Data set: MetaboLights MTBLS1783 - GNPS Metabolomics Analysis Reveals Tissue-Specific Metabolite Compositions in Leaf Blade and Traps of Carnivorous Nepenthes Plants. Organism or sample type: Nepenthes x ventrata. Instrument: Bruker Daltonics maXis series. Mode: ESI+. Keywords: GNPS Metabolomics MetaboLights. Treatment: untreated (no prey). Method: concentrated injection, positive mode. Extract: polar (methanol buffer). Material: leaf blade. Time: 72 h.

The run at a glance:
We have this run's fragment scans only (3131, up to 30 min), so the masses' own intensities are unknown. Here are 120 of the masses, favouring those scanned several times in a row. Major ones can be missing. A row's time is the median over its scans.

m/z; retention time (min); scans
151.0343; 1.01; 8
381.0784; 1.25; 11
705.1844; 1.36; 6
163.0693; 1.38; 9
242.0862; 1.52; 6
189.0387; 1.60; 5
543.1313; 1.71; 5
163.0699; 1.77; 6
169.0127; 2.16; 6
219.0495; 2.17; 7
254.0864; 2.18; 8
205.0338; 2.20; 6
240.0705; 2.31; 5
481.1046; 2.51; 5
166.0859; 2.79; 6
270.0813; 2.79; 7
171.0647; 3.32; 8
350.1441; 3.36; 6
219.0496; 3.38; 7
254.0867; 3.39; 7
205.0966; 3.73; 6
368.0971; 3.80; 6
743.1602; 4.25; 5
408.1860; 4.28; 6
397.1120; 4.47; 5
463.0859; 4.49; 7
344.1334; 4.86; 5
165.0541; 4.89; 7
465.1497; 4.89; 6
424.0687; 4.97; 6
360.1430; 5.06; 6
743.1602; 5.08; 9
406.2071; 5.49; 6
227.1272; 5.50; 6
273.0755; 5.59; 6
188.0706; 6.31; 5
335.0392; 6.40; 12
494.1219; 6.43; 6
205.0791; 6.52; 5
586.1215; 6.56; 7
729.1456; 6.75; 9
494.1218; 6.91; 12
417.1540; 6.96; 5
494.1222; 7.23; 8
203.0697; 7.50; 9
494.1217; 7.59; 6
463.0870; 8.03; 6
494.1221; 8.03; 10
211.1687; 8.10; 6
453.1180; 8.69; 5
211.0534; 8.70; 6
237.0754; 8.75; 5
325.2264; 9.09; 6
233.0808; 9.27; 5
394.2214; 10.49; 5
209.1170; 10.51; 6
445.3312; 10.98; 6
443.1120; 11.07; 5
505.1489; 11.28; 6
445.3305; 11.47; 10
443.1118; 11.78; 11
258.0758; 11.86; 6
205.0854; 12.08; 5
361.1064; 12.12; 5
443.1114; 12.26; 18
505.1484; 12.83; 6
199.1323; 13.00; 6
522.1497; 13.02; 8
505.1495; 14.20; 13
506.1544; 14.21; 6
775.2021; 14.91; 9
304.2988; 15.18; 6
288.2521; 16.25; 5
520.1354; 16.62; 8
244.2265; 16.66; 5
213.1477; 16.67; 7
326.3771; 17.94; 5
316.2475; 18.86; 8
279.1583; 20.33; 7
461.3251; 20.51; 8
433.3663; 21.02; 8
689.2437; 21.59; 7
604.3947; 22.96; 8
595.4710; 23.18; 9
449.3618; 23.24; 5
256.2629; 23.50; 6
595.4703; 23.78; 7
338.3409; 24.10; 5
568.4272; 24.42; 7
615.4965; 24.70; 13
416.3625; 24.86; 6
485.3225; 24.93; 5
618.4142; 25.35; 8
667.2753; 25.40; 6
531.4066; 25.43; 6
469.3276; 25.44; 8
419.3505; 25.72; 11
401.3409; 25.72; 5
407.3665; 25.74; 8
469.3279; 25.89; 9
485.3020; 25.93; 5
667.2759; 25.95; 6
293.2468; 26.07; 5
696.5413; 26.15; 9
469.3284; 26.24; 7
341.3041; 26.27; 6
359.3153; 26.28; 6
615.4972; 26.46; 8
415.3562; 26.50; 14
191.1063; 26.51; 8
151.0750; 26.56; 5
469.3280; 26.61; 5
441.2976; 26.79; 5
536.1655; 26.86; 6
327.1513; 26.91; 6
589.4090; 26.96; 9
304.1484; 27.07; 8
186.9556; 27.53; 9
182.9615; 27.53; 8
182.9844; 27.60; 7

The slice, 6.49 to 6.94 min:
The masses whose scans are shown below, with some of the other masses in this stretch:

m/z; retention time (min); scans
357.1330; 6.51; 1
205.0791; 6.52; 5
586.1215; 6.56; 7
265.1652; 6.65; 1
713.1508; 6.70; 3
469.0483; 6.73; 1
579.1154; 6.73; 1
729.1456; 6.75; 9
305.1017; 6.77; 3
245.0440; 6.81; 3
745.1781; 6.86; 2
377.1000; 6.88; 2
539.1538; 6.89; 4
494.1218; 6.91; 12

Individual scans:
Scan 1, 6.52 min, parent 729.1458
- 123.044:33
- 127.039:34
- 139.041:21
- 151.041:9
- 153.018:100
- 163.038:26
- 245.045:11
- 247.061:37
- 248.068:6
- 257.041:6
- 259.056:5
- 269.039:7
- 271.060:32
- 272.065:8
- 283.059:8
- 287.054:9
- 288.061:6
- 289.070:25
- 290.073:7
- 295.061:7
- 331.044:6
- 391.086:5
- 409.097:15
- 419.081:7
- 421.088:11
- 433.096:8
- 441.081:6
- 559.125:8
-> Likely formula C37H28O16 ([M+H]+, ion C37H29O16+).

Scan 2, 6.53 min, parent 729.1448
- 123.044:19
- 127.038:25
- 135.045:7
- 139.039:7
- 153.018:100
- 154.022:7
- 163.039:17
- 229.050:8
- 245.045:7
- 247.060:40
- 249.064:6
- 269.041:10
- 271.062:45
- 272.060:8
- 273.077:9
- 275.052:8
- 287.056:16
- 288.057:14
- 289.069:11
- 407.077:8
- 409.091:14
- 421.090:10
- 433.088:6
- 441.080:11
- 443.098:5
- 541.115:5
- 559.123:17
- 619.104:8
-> Likely formula C37H28O16 ([M+H]+, ion C37H29O16+).

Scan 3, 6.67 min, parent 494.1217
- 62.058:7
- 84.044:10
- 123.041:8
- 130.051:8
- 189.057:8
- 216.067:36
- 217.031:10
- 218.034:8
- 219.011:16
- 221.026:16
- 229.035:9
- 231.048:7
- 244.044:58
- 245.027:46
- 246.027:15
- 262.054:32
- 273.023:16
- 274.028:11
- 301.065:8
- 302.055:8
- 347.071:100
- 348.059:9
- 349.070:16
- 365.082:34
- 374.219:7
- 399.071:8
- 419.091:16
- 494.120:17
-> Likely formula C21H23N3O9S ([M+H]+, ion C21H24N3O9S+).
Structure candidates for C21H23N3O9S [M+H]+, most likely first:
  50% CC1=C(SCC(NC(=O)CCC(N)C(=O)O)C(=O)NCC(=O)O)C(=O)c2c(O)cccc2C1=O
  50% none of these

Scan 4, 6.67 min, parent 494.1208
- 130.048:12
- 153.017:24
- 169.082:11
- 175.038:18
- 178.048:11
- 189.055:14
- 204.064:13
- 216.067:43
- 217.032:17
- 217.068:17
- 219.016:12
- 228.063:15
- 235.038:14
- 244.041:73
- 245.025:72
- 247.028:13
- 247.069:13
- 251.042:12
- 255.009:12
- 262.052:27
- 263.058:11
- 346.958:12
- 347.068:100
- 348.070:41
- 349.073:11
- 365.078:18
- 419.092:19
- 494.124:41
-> Likely formula C21H23N3O9S ([M+H]+, ion C21H24N3O9S+). Class: Carboxylic acids and derivatives.
Structure candidates for C21H23N3O9S [M+H]+, most likely first:
  50% CC1=C(SCC(NC(=O)CCC(N)C(=O)O)C(=O)NCC(=O)O)C(=O)c2c(O)cccc2C1=O
  50% none of these

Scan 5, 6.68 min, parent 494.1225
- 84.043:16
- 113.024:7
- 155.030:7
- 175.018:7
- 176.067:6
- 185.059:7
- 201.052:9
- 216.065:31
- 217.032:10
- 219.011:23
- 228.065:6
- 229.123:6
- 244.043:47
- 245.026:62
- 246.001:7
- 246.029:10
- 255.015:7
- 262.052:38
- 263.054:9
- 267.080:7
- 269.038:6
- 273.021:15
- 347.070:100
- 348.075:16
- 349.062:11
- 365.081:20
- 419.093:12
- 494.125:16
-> Likely formula C21H23N3O9S ([M+H]+, ion C21H24N3O9S+). Class: Carboxylic acids and derivatives.
Structure candidates for C21H23N3O9S [M+H]+, most likely first:
  50% CC1=C(SCC(NC(=O)CCC(N)C(=O)O)C(=O)NCC(=O)O)C(=O)c2c(O)cccc2C1=O
  50% none of these

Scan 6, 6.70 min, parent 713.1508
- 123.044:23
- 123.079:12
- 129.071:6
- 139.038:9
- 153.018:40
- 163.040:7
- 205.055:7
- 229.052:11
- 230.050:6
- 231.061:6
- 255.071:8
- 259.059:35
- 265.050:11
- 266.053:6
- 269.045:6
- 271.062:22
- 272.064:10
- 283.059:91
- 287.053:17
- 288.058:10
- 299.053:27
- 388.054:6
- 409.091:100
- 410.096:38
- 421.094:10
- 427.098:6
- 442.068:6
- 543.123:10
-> Likely formula C37H28O15 ([M+H]+, ion C37H29O15+).

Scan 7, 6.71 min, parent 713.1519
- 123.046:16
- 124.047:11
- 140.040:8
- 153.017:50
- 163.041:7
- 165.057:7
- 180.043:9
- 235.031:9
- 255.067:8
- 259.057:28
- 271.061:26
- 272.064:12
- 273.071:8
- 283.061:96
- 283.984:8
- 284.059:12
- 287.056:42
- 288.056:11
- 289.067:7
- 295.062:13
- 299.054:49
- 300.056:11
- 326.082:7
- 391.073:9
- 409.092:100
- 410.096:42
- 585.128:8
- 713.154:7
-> Likely formula C37H28O15 ([M+H]+, ion C37H29O15+).

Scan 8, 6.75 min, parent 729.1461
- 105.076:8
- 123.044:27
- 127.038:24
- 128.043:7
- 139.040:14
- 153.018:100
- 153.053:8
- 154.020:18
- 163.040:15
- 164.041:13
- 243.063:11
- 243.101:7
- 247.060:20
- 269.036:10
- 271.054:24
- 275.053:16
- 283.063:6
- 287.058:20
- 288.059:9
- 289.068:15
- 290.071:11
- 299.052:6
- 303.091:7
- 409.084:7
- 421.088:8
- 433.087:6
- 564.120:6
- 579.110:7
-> Likely formula C37H28O16 ([M+H]+, ion C37H29O16+).

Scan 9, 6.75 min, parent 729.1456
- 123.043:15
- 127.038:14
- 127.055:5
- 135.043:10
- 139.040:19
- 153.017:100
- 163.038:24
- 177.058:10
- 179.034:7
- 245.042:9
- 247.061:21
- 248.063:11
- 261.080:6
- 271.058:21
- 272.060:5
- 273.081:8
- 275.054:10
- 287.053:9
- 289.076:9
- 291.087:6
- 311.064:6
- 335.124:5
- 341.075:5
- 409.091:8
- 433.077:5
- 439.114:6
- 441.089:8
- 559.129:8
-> Likely formula C37H28O16 ([M+H]+, ion C37H29O16+).

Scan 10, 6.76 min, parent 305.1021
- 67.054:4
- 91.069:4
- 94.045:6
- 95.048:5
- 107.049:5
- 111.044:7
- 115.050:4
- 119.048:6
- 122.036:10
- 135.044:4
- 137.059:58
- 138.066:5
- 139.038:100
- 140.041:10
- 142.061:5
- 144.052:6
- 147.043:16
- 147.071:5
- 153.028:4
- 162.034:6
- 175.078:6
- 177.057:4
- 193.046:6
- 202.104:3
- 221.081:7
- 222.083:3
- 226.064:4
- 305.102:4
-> [M+H]+ of C16H16O6; best candidate, uncertain: Symplocosidin, COc1cc(C2Oc3cc(O)cc(O)c3CC2O)ccc1O.
Structure candidates for C16H16O6 [M+H]+, most likely first:
  53% Symplocosidin, COc1cc(C2Oc3cc(O)cc(O)c3CC2O)ccc1O
  10% 4'-O-Methylcatechin, COc1ccc(C2Oc3cc(O)cc(O)c3CC2O)cc1O
  37% none of these

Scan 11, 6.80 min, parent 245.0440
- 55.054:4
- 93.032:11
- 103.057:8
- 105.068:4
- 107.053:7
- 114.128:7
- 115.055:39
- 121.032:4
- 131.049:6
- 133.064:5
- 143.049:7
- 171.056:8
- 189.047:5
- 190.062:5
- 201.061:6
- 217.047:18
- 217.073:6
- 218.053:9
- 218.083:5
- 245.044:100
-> Composition C13H9O5+; not identified further. Possibly formed in the source.

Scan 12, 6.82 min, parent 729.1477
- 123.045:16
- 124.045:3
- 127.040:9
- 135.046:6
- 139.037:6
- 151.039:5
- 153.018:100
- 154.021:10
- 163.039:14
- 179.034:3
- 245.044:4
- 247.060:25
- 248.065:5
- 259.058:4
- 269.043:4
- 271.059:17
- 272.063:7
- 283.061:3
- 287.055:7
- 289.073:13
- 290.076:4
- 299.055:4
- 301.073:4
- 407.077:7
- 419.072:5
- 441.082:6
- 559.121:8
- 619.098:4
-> Likely formula C37H28O16 ([M+H]+, ion C37H29O16+).

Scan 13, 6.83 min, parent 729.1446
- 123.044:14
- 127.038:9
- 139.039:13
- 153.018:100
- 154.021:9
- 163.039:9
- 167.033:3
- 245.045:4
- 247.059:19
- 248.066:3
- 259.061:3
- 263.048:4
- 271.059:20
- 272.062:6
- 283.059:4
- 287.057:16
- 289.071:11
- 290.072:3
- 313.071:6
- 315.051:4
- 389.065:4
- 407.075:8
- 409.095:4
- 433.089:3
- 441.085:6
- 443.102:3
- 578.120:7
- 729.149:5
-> Likely formula C37H28O16 ([M+H]+, ion C37H29O16+).

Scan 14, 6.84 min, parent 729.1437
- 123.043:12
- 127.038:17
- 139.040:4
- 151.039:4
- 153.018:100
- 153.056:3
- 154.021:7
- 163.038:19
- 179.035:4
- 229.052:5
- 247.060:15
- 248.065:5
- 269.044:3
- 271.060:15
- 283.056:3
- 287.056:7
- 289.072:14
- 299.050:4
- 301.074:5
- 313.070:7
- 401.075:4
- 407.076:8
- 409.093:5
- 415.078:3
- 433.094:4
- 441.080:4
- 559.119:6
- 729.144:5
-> Likely formula C37H28O16 ([M+H]+, ion C37H29O16+).

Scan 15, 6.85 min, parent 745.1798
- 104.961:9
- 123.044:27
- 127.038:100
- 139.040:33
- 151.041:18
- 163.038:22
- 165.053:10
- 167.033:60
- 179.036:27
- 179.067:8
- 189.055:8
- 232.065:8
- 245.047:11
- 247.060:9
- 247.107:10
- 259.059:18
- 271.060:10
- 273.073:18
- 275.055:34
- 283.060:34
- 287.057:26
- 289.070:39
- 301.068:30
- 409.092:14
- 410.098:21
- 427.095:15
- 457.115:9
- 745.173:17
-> Likely formula C38H32O16 ([M+H]+, ion C38H33O16+).

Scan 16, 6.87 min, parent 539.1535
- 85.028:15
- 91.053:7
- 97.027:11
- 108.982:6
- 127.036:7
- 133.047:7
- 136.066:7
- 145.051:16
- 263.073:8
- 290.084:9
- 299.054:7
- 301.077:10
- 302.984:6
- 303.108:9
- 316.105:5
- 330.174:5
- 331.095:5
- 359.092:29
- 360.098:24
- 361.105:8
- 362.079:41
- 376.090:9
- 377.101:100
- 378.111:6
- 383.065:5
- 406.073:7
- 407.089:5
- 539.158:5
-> Best ion formula, uncertain: C28H27O11+.

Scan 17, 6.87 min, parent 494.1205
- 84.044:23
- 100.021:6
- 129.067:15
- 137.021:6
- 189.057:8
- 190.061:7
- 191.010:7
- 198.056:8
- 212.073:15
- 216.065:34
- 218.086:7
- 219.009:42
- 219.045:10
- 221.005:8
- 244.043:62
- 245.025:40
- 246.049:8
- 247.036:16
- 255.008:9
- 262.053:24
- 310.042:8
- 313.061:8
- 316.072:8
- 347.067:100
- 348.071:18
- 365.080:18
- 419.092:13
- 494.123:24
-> Likely formula C21H23N3O9S ([M+H]+, ion C21H24N3O9S+).
Structure candidates for C21H23N3O9S [M+H]+, most likely first:
  50% CC1=C(SCC(NC(=O)CCC(N)C(=O)O)C(=O)NCC(=O)O)C(=O)c2c(O)cccc2C1=O
  50% none of these

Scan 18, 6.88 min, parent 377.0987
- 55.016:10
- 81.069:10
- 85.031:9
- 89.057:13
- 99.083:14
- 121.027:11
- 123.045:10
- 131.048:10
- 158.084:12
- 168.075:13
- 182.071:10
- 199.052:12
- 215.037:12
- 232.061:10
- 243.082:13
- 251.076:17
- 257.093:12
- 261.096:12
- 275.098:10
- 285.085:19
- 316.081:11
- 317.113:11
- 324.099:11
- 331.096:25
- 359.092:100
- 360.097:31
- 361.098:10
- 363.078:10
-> Best ion formula, uncertain: C20H18NaO6+.

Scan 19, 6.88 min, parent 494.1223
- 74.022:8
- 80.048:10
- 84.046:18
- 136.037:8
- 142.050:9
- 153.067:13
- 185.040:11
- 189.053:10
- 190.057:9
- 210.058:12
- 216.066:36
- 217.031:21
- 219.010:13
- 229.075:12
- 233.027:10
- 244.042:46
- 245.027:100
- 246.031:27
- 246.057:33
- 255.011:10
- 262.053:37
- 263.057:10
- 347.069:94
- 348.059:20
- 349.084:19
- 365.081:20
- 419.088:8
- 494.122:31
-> Likely formula C21H23N3O9S ([M+H]+, ion C21H24N3O9S+).
Structure candidates for C21H23N3O9S [M+H]+, most likely first:
  50% CC1=C(SCC(NC(=O)CCC(N)C(=O)O)C(=O)NCC(=O)O)C(=O)c2c(O)cccc2C1=O
  50% none of these

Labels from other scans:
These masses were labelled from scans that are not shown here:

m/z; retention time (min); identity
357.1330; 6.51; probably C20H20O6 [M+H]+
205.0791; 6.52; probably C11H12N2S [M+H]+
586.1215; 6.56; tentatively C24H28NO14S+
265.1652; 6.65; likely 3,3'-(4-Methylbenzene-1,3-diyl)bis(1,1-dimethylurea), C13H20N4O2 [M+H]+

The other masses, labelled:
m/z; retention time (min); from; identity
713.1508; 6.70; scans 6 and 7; probably C37H28O15 [M+H]+
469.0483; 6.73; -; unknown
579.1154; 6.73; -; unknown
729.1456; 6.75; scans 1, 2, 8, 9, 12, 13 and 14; probably C37H28O16 [M+H]+
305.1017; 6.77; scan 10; tentatively Symplocosidin, C16H16O6 [M+H]+
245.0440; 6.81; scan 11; probably C13H9O5+
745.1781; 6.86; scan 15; probably C38H32O16 [M+H]+
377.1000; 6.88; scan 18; tentatively C20H18NaO6+
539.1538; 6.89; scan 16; tentatively C28H27O11+
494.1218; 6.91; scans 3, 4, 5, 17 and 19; probably C21H23N3O9S [M+H]+